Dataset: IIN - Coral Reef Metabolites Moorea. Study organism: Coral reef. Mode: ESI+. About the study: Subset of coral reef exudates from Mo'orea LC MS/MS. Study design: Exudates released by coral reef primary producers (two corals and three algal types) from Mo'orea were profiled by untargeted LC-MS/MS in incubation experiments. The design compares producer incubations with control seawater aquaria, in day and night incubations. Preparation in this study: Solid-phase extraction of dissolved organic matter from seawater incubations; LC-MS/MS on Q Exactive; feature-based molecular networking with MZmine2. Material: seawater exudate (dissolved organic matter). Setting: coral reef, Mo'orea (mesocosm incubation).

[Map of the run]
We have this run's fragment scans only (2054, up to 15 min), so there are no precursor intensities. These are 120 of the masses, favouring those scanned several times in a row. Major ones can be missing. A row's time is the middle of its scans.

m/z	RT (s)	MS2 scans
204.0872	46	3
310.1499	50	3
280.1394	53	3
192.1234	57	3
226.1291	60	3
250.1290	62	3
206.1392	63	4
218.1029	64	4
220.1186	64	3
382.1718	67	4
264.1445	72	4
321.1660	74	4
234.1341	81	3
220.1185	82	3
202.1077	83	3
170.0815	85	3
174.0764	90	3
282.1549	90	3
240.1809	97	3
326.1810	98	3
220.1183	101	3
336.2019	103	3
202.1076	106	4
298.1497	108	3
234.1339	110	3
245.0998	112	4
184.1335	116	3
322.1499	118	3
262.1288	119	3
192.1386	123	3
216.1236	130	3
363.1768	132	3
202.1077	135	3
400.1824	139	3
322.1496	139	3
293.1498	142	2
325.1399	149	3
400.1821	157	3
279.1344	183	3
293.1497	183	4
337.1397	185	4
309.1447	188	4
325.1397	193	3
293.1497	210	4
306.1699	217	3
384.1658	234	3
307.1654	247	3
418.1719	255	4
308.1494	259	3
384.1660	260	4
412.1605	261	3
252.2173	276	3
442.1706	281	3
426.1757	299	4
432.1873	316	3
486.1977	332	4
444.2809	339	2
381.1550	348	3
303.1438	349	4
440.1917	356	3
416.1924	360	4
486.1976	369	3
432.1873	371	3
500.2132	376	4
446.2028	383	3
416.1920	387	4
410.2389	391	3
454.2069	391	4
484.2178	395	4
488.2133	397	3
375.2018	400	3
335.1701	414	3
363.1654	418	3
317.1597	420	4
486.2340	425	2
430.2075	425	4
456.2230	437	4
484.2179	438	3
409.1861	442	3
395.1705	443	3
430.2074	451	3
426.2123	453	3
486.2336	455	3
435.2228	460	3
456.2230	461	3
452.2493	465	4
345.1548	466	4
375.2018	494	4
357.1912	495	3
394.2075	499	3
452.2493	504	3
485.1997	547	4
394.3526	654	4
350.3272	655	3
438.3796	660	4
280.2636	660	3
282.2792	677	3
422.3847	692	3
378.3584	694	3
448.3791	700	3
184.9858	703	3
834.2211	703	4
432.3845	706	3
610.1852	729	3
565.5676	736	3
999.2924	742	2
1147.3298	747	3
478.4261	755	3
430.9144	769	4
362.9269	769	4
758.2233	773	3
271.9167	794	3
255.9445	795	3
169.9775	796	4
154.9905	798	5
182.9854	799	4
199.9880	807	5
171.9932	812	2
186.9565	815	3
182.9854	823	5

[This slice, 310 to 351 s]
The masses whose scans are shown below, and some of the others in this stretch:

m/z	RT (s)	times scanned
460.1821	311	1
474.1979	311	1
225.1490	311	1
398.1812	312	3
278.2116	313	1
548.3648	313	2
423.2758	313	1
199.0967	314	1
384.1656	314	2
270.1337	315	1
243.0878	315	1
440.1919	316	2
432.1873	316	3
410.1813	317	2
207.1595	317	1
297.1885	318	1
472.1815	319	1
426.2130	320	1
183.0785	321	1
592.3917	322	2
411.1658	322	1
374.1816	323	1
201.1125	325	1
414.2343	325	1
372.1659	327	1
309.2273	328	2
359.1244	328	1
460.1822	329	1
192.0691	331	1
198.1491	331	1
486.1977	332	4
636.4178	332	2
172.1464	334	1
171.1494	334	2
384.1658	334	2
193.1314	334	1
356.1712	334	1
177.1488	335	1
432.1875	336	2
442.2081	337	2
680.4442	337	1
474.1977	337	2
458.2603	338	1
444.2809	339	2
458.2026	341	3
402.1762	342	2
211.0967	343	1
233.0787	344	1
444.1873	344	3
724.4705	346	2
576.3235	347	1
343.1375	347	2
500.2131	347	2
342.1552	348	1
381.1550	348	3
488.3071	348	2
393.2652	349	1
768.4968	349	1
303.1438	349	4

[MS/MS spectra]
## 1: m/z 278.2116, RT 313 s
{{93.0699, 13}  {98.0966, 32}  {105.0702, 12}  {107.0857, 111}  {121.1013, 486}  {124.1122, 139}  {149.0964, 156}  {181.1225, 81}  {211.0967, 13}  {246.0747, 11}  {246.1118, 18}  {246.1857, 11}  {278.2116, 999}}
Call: Ion formula C17H28NO2+; adduct and structure open. Estimated probability 0.99.
Peak formulas, by exact mass: 278.2116 precursor | 181.1225 C11H17O2+ | 149.0964 C10H13O+ | 124.1122 C8H14N+ | 121.1013 C9H13+ | 107.0857 C8H11+ | 98.0966 C6H12N+

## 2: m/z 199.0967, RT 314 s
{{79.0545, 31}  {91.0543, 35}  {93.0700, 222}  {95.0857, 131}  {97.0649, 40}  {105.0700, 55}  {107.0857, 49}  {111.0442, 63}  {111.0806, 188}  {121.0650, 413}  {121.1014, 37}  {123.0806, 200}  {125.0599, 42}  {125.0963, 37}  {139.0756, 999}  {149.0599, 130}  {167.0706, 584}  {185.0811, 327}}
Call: Ion C10H15O4+, likely [M+H]+ of C10H14O4; structure open. Estimated probability 0.95.
Peak formulas, by exact mass: 185.0811 C9H13O4+ | 167.0706 C9H11O3+ | 149.0599 C9H9O2+ | 139.0756 C8H11O2+ | 125.0599 C7H9O2+ | 123.0806 C8H11O+ | 121.0650 C8H9O+ | 111.0806 C7H11O+ | 111.0442 C6H7O2+ | 107.0857 C8H11+ | 105.0700 C8H9+ | 97.0649 C6H9O+ | 95.0857 C7H11+ | 93.0700 C7H9+

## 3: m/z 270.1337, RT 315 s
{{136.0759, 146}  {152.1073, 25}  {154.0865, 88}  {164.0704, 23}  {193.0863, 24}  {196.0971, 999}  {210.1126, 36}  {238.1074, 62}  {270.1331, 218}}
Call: Ion formula C13H20NO5+; adduct and structure open. Estimated probability 1.00.
Peak formulas, by exact mass: 270.1331 precursor | 238.1074 C12H16NO4+ | 196.0971 C10H14NO3+ | 154.0865 C8H12NO2+ | 136.0759 C8H10NO+

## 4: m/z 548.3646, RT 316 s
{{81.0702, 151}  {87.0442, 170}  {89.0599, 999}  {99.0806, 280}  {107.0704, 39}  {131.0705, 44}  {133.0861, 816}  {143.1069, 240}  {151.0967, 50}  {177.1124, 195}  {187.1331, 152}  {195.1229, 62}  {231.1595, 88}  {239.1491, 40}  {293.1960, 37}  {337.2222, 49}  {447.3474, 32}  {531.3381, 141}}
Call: Ion C24H54NO12+, likely [M+NH4]+ of C24H50O12; structure open. Estimated probability 0.99.
Peak formulas, by exact mass: 531.3381 C24H51O12+ | 239.1491 C10H23O6+ | 231.1595 C12H23O4+ | 195.1229 C8H19O5+ | 187.1331 C10H19O3+ | 177.1124 C8H17O4+ | 151.0967 C6H15O4+ | 143.1069 C8H15O2+ | 133.0861 C6H13O3+ | 131.0705 C6H11O3+ | 99.0806 C6H11O+ | 89.0599 C4H9O2+ | 87.0442 C4H7O2+ | 81.0702 C6H9+

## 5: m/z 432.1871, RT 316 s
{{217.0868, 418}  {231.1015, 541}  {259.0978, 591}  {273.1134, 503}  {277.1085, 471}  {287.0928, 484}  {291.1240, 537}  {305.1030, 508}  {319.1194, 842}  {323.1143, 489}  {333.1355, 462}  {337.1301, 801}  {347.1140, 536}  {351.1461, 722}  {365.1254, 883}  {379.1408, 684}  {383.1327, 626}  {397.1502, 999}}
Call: Ion C19H30NO10+, likely [M+NH4]+ of C19H26O10; structure open. Estimated probability 0.94.
Peak formulas, by exact mass: 397.1502 C19H25O9+ | 383.1327 C18H23O9+ | 347.1140 C18H19O7+ | 305.1030 C16H17O6+ | 291.1240 C16H19O5+ | 273.1134 C16H17O4+ | 231.1015 C14H15O3+ | 217.0868 C13H13O3+

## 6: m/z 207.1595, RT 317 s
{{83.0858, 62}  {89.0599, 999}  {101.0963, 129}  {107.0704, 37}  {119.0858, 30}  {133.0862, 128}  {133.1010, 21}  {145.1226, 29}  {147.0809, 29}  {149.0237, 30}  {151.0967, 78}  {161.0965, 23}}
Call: Triethylene glycol monobutyl ether, CCCCOCCOCCOCCO; C10H22O4, [M+H]+. No standard was run. Estimated probability 0.97. Likely class: Organooxygen compounds.
Peak formulas, by exact mass: 151.0967 C6H15O4+ from *OCCOCCOCCO | 133.0862 C6H13O3+ from *CCOCCOCCO | 101.0963 C6H13O+ from *CCOCCCC | 89.0599 C4H9O2+ from *CCOCCO | 83.0858 C6H11+
Ranked candidates for C10H22O4 [M+H]+: 97% Triethylene glycol monobutyl ether, CCCCOCCOCCOCCO | 3% other

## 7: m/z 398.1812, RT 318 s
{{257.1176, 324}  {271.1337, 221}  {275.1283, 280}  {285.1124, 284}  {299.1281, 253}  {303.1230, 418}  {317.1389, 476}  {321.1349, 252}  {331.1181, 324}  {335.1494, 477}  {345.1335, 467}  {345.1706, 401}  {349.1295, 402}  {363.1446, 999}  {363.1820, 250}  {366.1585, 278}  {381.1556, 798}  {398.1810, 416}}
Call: Ion C19H28NO8+, likely [M+NH4]+ of C19H24O8; structure open. Estimated probability 0.96.
Peak formulas, by exact mass: 398.1810 precursor | 381.1556 C19H25O8+ | 363.1446 C19H23O7+ | 349.1295 C18H21O7+ | 345.1335 C19H21O6+ | 335.1494 C18H23O6+ | 331.1181 C18H19O6+ | 317.1389 C18H21O5+ | 303.1230 C17H19O5+ | 299.1281 C18H19O4+ | 285.1124 C17H17O4+ | 275.1283 C16H19O4+ | 271.1337 C17H19O3+ | 257.1176 C16H17O3+

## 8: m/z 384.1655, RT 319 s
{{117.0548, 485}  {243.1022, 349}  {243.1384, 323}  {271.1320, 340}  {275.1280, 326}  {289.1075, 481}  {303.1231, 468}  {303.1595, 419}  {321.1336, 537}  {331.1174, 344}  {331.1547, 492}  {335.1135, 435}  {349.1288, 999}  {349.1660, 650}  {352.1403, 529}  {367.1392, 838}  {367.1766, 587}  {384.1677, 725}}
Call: Ion formula C18H26NO8+; adduct and structure open. Estimated probability 0.99.
Peak formulas, by exact mass: 384.1677 precursor | 367.1392 C18H23O8+ | 352.1403 C17H22NO7+ | 349.1288 C18H21O7+ | 335.1135 C17H19O7+ | 331.1174 C18H19O6+ | 321.1336 C17H21O6+ | 303.1231 C17H19O5+ | 289.1075 C16H17O5+ | 275.1280 C16H19O4+ | 243.1384 C16H19O2+ | 243.1022 C15H15O3+ | 117.0548 C5H9O3+

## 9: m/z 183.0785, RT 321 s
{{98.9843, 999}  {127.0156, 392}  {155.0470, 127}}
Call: Triethyl phosphate, CCOP(=O)(OCC)OCC; C6H15O4P, [M+H]+. No standard was run. Estimated probability 0.98. Likely class: Organic phosphoric acids and derivatives.
Peak formulas, by exact mass: 155.0470 C4H12O4P+ | 127.0156 C2H8O4P+ | 98.9843 H4O4P+
Ranked candidates for C6H15O4P [M+H]+: 98% Triethyl phosphate, CCOP(=O)(OCC)OCC | 2% other

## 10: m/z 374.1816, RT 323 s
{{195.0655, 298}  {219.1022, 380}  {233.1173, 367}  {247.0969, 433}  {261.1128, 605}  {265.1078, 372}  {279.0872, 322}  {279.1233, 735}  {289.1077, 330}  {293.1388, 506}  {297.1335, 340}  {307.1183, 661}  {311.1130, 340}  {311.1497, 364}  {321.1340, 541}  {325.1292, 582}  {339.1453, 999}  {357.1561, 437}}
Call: Ion formula C17H28NO8+; adduct and structure open. Estimated probability 0.99.
Peak formulas, by exact mass: 357.1561 C17H25O8+ | 339.1453 C17H23O7+ | 325.1292 C16H21O7+ | 321.1340 C17H21O6+ | 311.1497 C16H23O6+ | 311.1130 C15H19O7+ | 307.1183 C16H19O6+ | 297.1335 C15H21O6+ | 293.1388 C16H21O5+ | 289.1077 C16H17O5+ | 279.1233 C15H19O5+ | 279.0872 C14H15O6+ | 265.1078 C14H17O5+ | 261.1128 C15H17O4+ | 247.0969 C14H15O4+ | 233.1173 C14H17O3+ | 195.0655 C10H11O4+

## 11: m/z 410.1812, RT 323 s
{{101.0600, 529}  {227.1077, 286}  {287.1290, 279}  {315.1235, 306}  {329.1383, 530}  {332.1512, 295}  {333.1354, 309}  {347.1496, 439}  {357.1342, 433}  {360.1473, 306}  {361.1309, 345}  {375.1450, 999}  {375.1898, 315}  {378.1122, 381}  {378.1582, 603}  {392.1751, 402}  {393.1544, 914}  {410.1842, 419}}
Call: Ion C20H28NO8+, likely [M+NH4]+ of C20H24O8; structure open. Estimated probability 0.99.
Peak formulas, by exact mass: 410.1842 precursor | 393.1544 C20H25O8+ | 375.1450 C20H23O7+ | 357.1342 C20H21O6+ | 347.1496 C19H23O6+ | 329.1383 C19H21O5+ | 315.1235 C18H19O5+ | 287.1290 C17H19O4+ | 227.1077 C15H15O2+ | 101.0600 C5H9O2+
Ranked candidates for C20H24O8 [M+NH4]+: 6% CC1C(=O)OC2CC34C5CC(C(C)(C)C)C36CC(=O)OC6OC4(C(=O)O5)C21O | 4% CC1C(=O)OC2C1C13OC4OC(=O)CC45C(C(C)(C)C)CC(OC1=O)C35C2O | 90% other

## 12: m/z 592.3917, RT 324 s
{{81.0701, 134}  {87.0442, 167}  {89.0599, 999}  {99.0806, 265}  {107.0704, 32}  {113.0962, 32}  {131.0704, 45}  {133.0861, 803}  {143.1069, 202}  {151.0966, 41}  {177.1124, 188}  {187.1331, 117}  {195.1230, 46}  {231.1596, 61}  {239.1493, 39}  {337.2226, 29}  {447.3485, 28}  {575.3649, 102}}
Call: Ion C26H58NO13+, likely [M+NH4]+ of C26H54O13; structure open. Estimated probability 0.99. Likely class: Organooxygen compounds.
Peak formulas, by exact mass: 575.3649 C26H55O13+ | 231.1596 C12H23O4+ | 195.1230 C8H19O5+ | 187.1331 C10H19O3+ | 177.1124 C8H17O4+ | 151.0966 C6H15O4+ | 143.1069 C8H15O2+ | 133.0861 C6H13O3+ | 131.0704 C6H11O3+ | 99.0806 C6H11O+ | 89.0599 C4H9O2+ | 87.0442 C4H7O2+ | 81.0701 C6H9+

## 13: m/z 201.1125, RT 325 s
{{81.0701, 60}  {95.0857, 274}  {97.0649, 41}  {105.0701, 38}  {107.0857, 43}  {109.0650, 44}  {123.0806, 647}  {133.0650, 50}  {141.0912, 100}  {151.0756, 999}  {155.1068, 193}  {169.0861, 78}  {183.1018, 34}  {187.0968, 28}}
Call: Ion formula C10H17O4+; adduct and structure open. Possibly formed in the source. Estimated probability 1.00.
Peak formulas, by exact mass: 169.0861 C9H13O3+ | 155.1068 C9H15O2+ | 151.0756 C9H11O2+ | 141.0912 C8H13O2+ | 133.0650 C9H9O+ | 123.0806 C8H11O+ | 109.0650 C7H9O+ | 107.0857 C8H11+ | 97.0649 C6H9O+ | 95.0857 C7H11+ | 81.0701 C6H9+

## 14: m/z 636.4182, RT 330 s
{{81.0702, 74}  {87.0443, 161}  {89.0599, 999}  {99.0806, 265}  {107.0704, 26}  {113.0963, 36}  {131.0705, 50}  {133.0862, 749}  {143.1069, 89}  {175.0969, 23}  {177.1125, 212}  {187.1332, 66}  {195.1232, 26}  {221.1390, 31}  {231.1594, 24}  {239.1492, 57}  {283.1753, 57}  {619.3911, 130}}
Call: Ion C28H62NO14+, likely [M+NH4]+ of C28H58O14; structure open. Estimated probability 0.99.
Peak formulas, by exact mass: 619.3911 C28H59O14+ | 283.1753 C12H27O7+ | 239.1492 C10H23O6+ | 187.1332 C10H19O3+ | 177.1125 C8H17O4+ | 143.1069 C8H15O2+ | 133.0862 C6H13O3+ | 131.0705 C6H11O3+ | 99.0806 C6H11O+ | 89.0599 C4H9O2+ | 87.0443 C4H7O2+ | 81.0702 C6H9+

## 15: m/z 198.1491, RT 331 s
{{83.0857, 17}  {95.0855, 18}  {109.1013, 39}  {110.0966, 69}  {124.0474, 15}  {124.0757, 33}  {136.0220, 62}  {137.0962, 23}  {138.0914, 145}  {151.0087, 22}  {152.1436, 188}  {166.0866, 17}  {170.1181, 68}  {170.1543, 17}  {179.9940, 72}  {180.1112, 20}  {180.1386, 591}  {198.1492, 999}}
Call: Ion formula C11H20NO2+; adduct and structure open. Estimated probability 1.00.
Peak formulas, by exact mass: 198.1492 precursor | 180.1386 C11H18NO+ | 170.1181 C9H16NO2+ | 152.1436 C10H18N+ | 138.0914 C8H12NO+ | 124.0757 C7H10NO+ | 110.0966 C7H12N+ | 109.1013 C8H13+

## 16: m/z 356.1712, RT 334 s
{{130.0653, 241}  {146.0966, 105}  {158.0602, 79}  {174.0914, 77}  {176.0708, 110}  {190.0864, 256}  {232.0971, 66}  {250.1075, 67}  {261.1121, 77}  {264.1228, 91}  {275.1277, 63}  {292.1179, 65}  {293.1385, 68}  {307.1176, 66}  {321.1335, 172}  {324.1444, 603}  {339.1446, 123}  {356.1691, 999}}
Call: Ion formula C17H26NO7+; adduct and structure open. Estimated probability 1.00.
Peak formulas, by exact mass: 356.1691 precursor | 339.1446 C17H23O7+ | 324.1444 C16H22NO6+ | 321.1335 C17H21O6+ | 307.1176 C16H19O6+ | 293.1385 C16H21O5+ | 292.1179 C15H18NO5+ | 275.1277 C16H19O4+ | 264.1228 C14H18NO4+ | 261.1121 C15H17O4+ | 250.1075 C13H16NO4+ | 190.0864 C11H12NO2+ | 176.0708 C10H10NO2+ | 174.0914 C11H12NO+ | 158.0602 C10H8NO+

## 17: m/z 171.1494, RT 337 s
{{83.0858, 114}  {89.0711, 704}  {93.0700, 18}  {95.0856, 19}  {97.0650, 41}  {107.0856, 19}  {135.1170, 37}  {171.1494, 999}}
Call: Ion C9H19N2O+, likely [M+H]+ of C9H18N2O; structure open. Estimated probability 0.89.
Peak formulas, by exact mass: 171.1494 precursor | 97.0650 C6H9O+ | 89.0711 C3H9N2O+ | 83.0858 C6H11+
Ranked candidates for C9H18N2O [M+H]+: 18% 3-Cyclohexyl-1,1-dimethylurea, CN(C)C(=O)NC1CCCCC1 | 5% 1-Cyclohexyl-3-ethylurea, CCNC(=O)NC1CCCCC1 | 77% other

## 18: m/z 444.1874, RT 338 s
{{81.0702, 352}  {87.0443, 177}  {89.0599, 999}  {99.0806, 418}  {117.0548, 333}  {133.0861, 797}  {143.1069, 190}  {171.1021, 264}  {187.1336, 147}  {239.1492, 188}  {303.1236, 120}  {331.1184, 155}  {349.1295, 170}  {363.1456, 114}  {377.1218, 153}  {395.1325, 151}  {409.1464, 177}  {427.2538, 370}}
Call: Ion C20H30NO10+, likely [M+NH4]+ of C20H26O10; structure open. A better scan would help confirm this. Estimated probability 0.87.
Peak formulas, by exact mass: 349.1295 C18H21O7+ | 331.1184 C18H19O6+ | 303.1236 C17H19O5+ | 239.1492 C10H23O6+ | 187.1336 C10H19O3+ | 171.1021 C9H15O3+ | 143.1069 C8H15O2+ | 133.0861 C6H13O3+ | 117.0548 C5H9O3+ | 99.0806 C6H11O+ | 89.0599 C4H9O2+ | 87.0443 C4H7O2+ | 81.0702 C6H9+

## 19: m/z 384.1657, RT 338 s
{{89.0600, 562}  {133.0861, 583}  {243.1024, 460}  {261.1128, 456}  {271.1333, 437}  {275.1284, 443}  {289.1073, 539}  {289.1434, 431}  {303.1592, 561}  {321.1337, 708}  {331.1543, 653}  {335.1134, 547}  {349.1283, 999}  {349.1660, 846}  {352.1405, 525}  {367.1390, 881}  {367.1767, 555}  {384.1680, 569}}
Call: Precursor loses NH3 to 367.1390, CH4O to 352.1405, H2O + NH3 to 349.1283. Low-mass fragments fit 133.0861 C6H13O3+, 89.0600 C4H9O2+. Formula: undetermined. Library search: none.

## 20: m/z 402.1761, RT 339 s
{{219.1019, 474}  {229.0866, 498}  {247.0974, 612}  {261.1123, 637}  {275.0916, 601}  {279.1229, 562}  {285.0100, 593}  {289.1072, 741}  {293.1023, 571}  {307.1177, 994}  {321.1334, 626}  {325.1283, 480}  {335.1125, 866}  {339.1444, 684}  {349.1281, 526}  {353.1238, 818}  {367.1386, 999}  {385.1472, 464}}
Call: Ion C18H28NO9+, likely [M+NH4]+ of C18H24O9; structure open. Estimated probability 0.96.
Peak formulas, by exact mass: 367.1386 C18H23O8+ | 353.1238 C17H21O8+ | 349.1281 C18H21O7+ | 339.1444 C17H23O7+ | 335.1125 C17H19O7+ | 325.1283 C16H21O7+ | 321.1334 C17H21O6+ | 307.1177 C16H19O6+ | 293.1023 C15H17O6+ | 289.1072 C16H17O5+ | 279.1229 C15H19O5+ | 275.0916 C15H15O5+ | 261.1123 C15H17O4+ | 219.1019 C13H15O3+

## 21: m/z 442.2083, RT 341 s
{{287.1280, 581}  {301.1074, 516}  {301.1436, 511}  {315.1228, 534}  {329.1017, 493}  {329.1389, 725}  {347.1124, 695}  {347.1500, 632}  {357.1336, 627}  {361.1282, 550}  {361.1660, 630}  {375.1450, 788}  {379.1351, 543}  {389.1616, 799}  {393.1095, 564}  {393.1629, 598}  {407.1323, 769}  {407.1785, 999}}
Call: Ion C21H32NO9+, likely [M+NH4]+ of C21H28O9; structure open. Estimated probability 0.97.
Peak formulas, by exact mass: 375.1450 C20H23O7+ | 361.1660 C20H25O6+ | 361.1282 C19H21O7+ | 357.1336 C20H21O6+ | 347.1500 C19H23O6+ | 347.1124 C18H19O7+ | 329.1389 C19H21O5+ | 329.1017 C18H17O6+ | 315.1228 C18H19O5+ | 301.1436 C18H21O4+

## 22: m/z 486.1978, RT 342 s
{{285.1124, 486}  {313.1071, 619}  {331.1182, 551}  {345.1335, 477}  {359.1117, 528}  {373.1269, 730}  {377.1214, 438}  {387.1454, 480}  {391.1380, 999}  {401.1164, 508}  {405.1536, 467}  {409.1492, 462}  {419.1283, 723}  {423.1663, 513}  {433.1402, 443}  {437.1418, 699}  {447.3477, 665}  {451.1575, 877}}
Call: Ion formula C22H32NO11+; adduct and structure open.

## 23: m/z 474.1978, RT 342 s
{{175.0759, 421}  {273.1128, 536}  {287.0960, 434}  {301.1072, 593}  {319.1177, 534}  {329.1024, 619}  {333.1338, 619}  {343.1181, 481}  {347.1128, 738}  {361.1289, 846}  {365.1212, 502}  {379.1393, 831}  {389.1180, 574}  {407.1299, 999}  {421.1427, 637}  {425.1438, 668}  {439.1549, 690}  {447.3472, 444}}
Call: Ion C21H32NO11+, likely [M+NH4]+ of C21H28O11; structure open. Estimated probability 0.90.
Peak formulas, by exact mass: 425.1438 C20H25O10+ | 379.1393 C19H23O8+ | 361.1289 C19H21O7+ | 347.1128 C18H19O7+ | 343.1181 C19H19O6+ | 333.1338 C18H21O6+ | 329.1024 C18H17O6+ | 175.0759 C11H11O2+

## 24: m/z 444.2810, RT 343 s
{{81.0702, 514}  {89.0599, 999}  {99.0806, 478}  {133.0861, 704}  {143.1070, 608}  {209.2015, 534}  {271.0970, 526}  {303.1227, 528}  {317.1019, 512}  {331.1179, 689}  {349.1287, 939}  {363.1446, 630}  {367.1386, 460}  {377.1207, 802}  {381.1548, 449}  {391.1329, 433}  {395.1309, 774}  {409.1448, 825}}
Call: Ion formula C19H42NO10+; adduct and structure open. A better scan would help confirm this. Much of the strong signal is not assigned to this ion.

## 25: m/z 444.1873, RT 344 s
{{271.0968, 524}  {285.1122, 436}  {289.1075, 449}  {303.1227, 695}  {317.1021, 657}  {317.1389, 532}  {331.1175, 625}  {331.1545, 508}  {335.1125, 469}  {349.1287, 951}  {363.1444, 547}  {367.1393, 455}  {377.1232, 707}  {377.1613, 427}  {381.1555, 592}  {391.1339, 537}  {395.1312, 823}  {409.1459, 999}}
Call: Ion formula C20H30NO10+; adduct and structure open. Estimated probability 1.00.
Peak formulas, by exact mass: 381.1555 C19H25O8+ | 377.1232 C19H21O8+ | 367.1393 C18H23O8+ | 363.1444 C19H23O7+ | 349.1287 C18H21O7+ | 335.1125 C17H19O7+ | 331.1545 C19H23O5+ | 331.1175 C18H19O6+ | 317.1389 C18H21O5+ | 317.1021 C17H17O6+ | 303.1227 C17H19O5+ | 285.1122 C17H17O4+

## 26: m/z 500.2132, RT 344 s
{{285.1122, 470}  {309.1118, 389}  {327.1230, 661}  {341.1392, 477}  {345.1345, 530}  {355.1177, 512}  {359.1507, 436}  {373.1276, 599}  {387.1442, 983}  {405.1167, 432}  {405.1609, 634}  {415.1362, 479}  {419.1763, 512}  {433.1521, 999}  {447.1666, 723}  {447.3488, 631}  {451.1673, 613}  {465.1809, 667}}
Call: Ion formula probably C23H34NO11+.

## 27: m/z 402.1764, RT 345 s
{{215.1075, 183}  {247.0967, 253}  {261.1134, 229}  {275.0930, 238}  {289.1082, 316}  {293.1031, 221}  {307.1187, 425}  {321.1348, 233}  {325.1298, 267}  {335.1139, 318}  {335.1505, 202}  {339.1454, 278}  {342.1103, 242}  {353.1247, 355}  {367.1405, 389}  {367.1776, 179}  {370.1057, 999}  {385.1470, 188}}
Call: Ion C18H28NO9+, likely [M+NH4]+ of C18H24O9; structure open. Estimated probability 0.97.
Peak formulas, by exact mass: 367.1405 C18H23O8+ | 353.1247 C17H21O8+ | 339.1454 C17H23O7+ | 335.1139 C17H19O7+ | 321.1348 C17H21O6+ | 307.1187 C16H19O6+ | 293.1031 C15H17O6+ | 289.1082 C16H17O5+ | 261.1134 C15H17O4+ | 215.1075 C14H15O2+

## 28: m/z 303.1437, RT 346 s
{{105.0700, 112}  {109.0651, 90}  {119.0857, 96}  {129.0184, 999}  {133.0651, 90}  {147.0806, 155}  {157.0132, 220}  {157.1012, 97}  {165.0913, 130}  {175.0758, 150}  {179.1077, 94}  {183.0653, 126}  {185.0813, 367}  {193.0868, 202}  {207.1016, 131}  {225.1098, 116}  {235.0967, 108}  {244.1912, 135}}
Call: Ion formula C14H23O7+; adduct and structure open. This ion alone may not settle the call. Estimated probability 0.94.
Peak formulas, by exact mass: 235.0967 C13H15O4+ | 207.1016 C12H15O3+ | 193.0868 C11H13O3+ | 185.0813 C9H13O4+ | 183.0653 C9H11O4+ | 179.1077 C11H15O2+ | 175.0758 C11H11O2+ | 165.0913 C10H13O2+ | 157.1012 C12H13+ | 157.0132 C6H5O5+ | 147.0806 C10H11O+ | 133.0651 C9H9O+ | 129.0184 C5H5O4+ | 119.0857 C9H11+ | 109.0651 C7H9O+ | 105.0700 C8H9+

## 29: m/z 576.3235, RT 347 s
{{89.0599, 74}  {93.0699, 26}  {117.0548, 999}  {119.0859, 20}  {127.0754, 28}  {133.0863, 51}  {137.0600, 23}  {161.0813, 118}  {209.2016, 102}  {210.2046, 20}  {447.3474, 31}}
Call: Ion C24H50NO14+, likely [M+NH4]+ of C24H46O14; structure open. Estimated probability 0.93. Likely class: Carboxylic acids and derivatives.
Peak formulas, by exact mass: 161.0813 C7H13O4+ | 133.0863 C6H13O3+ | 117.0548 C5H9O3+ | 89.0599 C4H9O2+
Ranked candidates for C24H46O14 [M+NH4]+: 24% O=C(O)CCOCCOCCOCCOCCOCCOCCOCCOCCOCCOCCC(=O)O | 22% COC(=O)COCCOCCOCCOCCOCCOCCOCCOCCOCCOCC(=O)OC | 54% other

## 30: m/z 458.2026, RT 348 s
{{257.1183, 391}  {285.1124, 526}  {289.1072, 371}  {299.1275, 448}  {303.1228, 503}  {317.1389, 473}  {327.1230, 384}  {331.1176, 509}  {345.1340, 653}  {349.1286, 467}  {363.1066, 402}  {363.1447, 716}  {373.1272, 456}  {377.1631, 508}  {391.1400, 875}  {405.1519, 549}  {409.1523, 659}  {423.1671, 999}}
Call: Ion C21H32NO10+, likely [M+NH4]+ of C21H28O10; structure open.

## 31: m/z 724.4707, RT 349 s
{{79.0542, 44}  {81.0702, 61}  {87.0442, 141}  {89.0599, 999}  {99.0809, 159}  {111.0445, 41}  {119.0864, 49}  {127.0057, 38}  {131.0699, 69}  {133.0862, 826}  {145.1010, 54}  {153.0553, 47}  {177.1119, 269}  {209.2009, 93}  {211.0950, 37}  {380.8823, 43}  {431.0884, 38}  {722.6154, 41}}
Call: Ion formula probably C32H70NO16+. Estimated probability 0.59.
Peak formulas, by exact mass: 177.1119 C8H17O4+ | 153.0553 C8H9O3+ | 145.1010 C11H13+ | 133.0862 C6H13O3+ | 131.0699 C6H11O3+ | 119.0864 C9H11+ | 111.0445 C6H7O2+ | 99.0809 C6H11O+ | 89.0599 C4H9O2+ | 87.0442 C4H7O2+ | 81.0702 C6H9+ | 79.0542 C6H7+
Ranked candidates for C32H66O16 [M+NH4]+: 11% OCCOCCOCCOCCOCCOCCOCCOCCCCOCCOCCOCCOCCOCCOCCOCCO (in silico) | 4% CCOCCOCCOCCOCCOCCOCCOCCOCCOCCOCCOCCOCCOCCOCCOCCO | 85% other

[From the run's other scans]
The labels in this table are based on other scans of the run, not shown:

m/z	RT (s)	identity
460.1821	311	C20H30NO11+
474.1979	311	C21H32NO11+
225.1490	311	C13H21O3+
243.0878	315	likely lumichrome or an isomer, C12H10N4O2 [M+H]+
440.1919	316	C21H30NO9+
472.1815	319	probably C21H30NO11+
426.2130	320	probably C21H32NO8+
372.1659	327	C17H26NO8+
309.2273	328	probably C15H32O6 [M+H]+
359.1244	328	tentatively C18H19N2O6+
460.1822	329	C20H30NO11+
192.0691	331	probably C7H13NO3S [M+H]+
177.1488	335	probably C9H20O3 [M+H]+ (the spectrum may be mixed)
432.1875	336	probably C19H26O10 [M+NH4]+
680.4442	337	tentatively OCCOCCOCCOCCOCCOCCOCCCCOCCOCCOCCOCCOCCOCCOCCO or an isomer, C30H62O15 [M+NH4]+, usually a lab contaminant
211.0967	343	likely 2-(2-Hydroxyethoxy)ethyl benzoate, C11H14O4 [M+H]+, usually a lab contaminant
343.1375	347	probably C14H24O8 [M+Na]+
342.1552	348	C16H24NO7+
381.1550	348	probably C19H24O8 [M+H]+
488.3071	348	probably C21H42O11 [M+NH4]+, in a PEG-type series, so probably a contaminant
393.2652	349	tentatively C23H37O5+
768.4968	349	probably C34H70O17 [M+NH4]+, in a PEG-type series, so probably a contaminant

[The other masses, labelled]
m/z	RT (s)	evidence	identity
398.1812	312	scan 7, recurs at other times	probably C19H24O8 [M+NH4]+ (perhaps background, or a peak's tail)
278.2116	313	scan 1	C17H28NO2+
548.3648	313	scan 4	probably C24H50O12 [M+NH4]+, in a PEG-type series, so probably a contaminant
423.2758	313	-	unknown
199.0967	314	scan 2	probably C10H14O4 [M+H]+
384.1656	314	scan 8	C18H26NO8+
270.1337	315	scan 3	C13H20NO5+
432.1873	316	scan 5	probably C19H26O10 [M+NH4]+
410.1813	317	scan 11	probably C20H24O8 [M+NH4]+
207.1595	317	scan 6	Triethylene glycol monobutyl ether, C10H22O4 [M+H]+, usually a lab contaminant
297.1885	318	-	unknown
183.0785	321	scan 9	Triethyl phosphate, C6H15O4P [M+H]+, usually a lab contaminant
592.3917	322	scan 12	probably C26H54O13 [M+NH4]+, in a PEG-type series, so probably a contaminant
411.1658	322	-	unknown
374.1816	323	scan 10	C17H28NO8+
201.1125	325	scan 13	C10H17O4+
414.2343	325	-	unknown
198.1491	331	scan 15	C11H20NO2+
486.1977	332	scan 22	probably C22H32NO11+
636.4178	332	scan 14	probably C28H58O14 [M+NH4]+, in a PEG-type series, so probably a contaminant
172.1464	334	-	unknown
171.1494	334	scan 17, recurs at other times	probably C9H18N2O [M+H]+ (perhaps background, or a peak's tail)
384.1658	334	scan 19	unknown
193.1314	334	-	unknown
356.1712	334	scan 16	C17H26NO7+
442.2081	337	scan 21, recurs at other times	probably C21H28O9 [M+NH4]+ (perhaps background, or a peak's tail)
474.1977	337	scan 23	probably C21H28O11 [M+NH4]+
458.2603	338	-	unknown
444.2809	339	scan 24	probably C19H42NO10+ (the spectrum may be mixed), in a PEG-type series, so probably a contaminant
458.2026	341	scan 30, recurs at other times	probably C21H28O10 [M+NH4]+ (perhaps background, or a peak's tail)
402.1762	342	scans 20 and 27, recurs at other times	probably C18H24O9 [M+NH4]+ (perhaps background, or a peak's tail)
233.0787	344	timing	probably [M+Na]+ of the molecule that gives 211.0967 (likely 2-(2-Hydroxyethoxy)ethyl benzoate), usually a lab contaminant
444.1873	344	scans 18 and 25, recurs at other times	probably C20H26O10 [M+NH4]+ (perhaps background, or a peak's tail)
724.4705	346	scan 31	tentatively C32H70NO16+, in a PEG-type series, so probably a contaminant
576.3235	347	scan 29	probably C24H46O14 [M+NH4]+
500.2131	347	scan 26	tentatively C23H34NO11+
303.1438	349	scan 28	probably C14H23O7+

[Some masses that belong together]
- At 343 s, 2 masses probably come from one molecule, likely 2-(2-Hydroxyethoxy)ethyl benzoate (C11H14O4), usually a lab contaminant: 211.0967 [M+H]+ and 233.0787 [M+Na]+.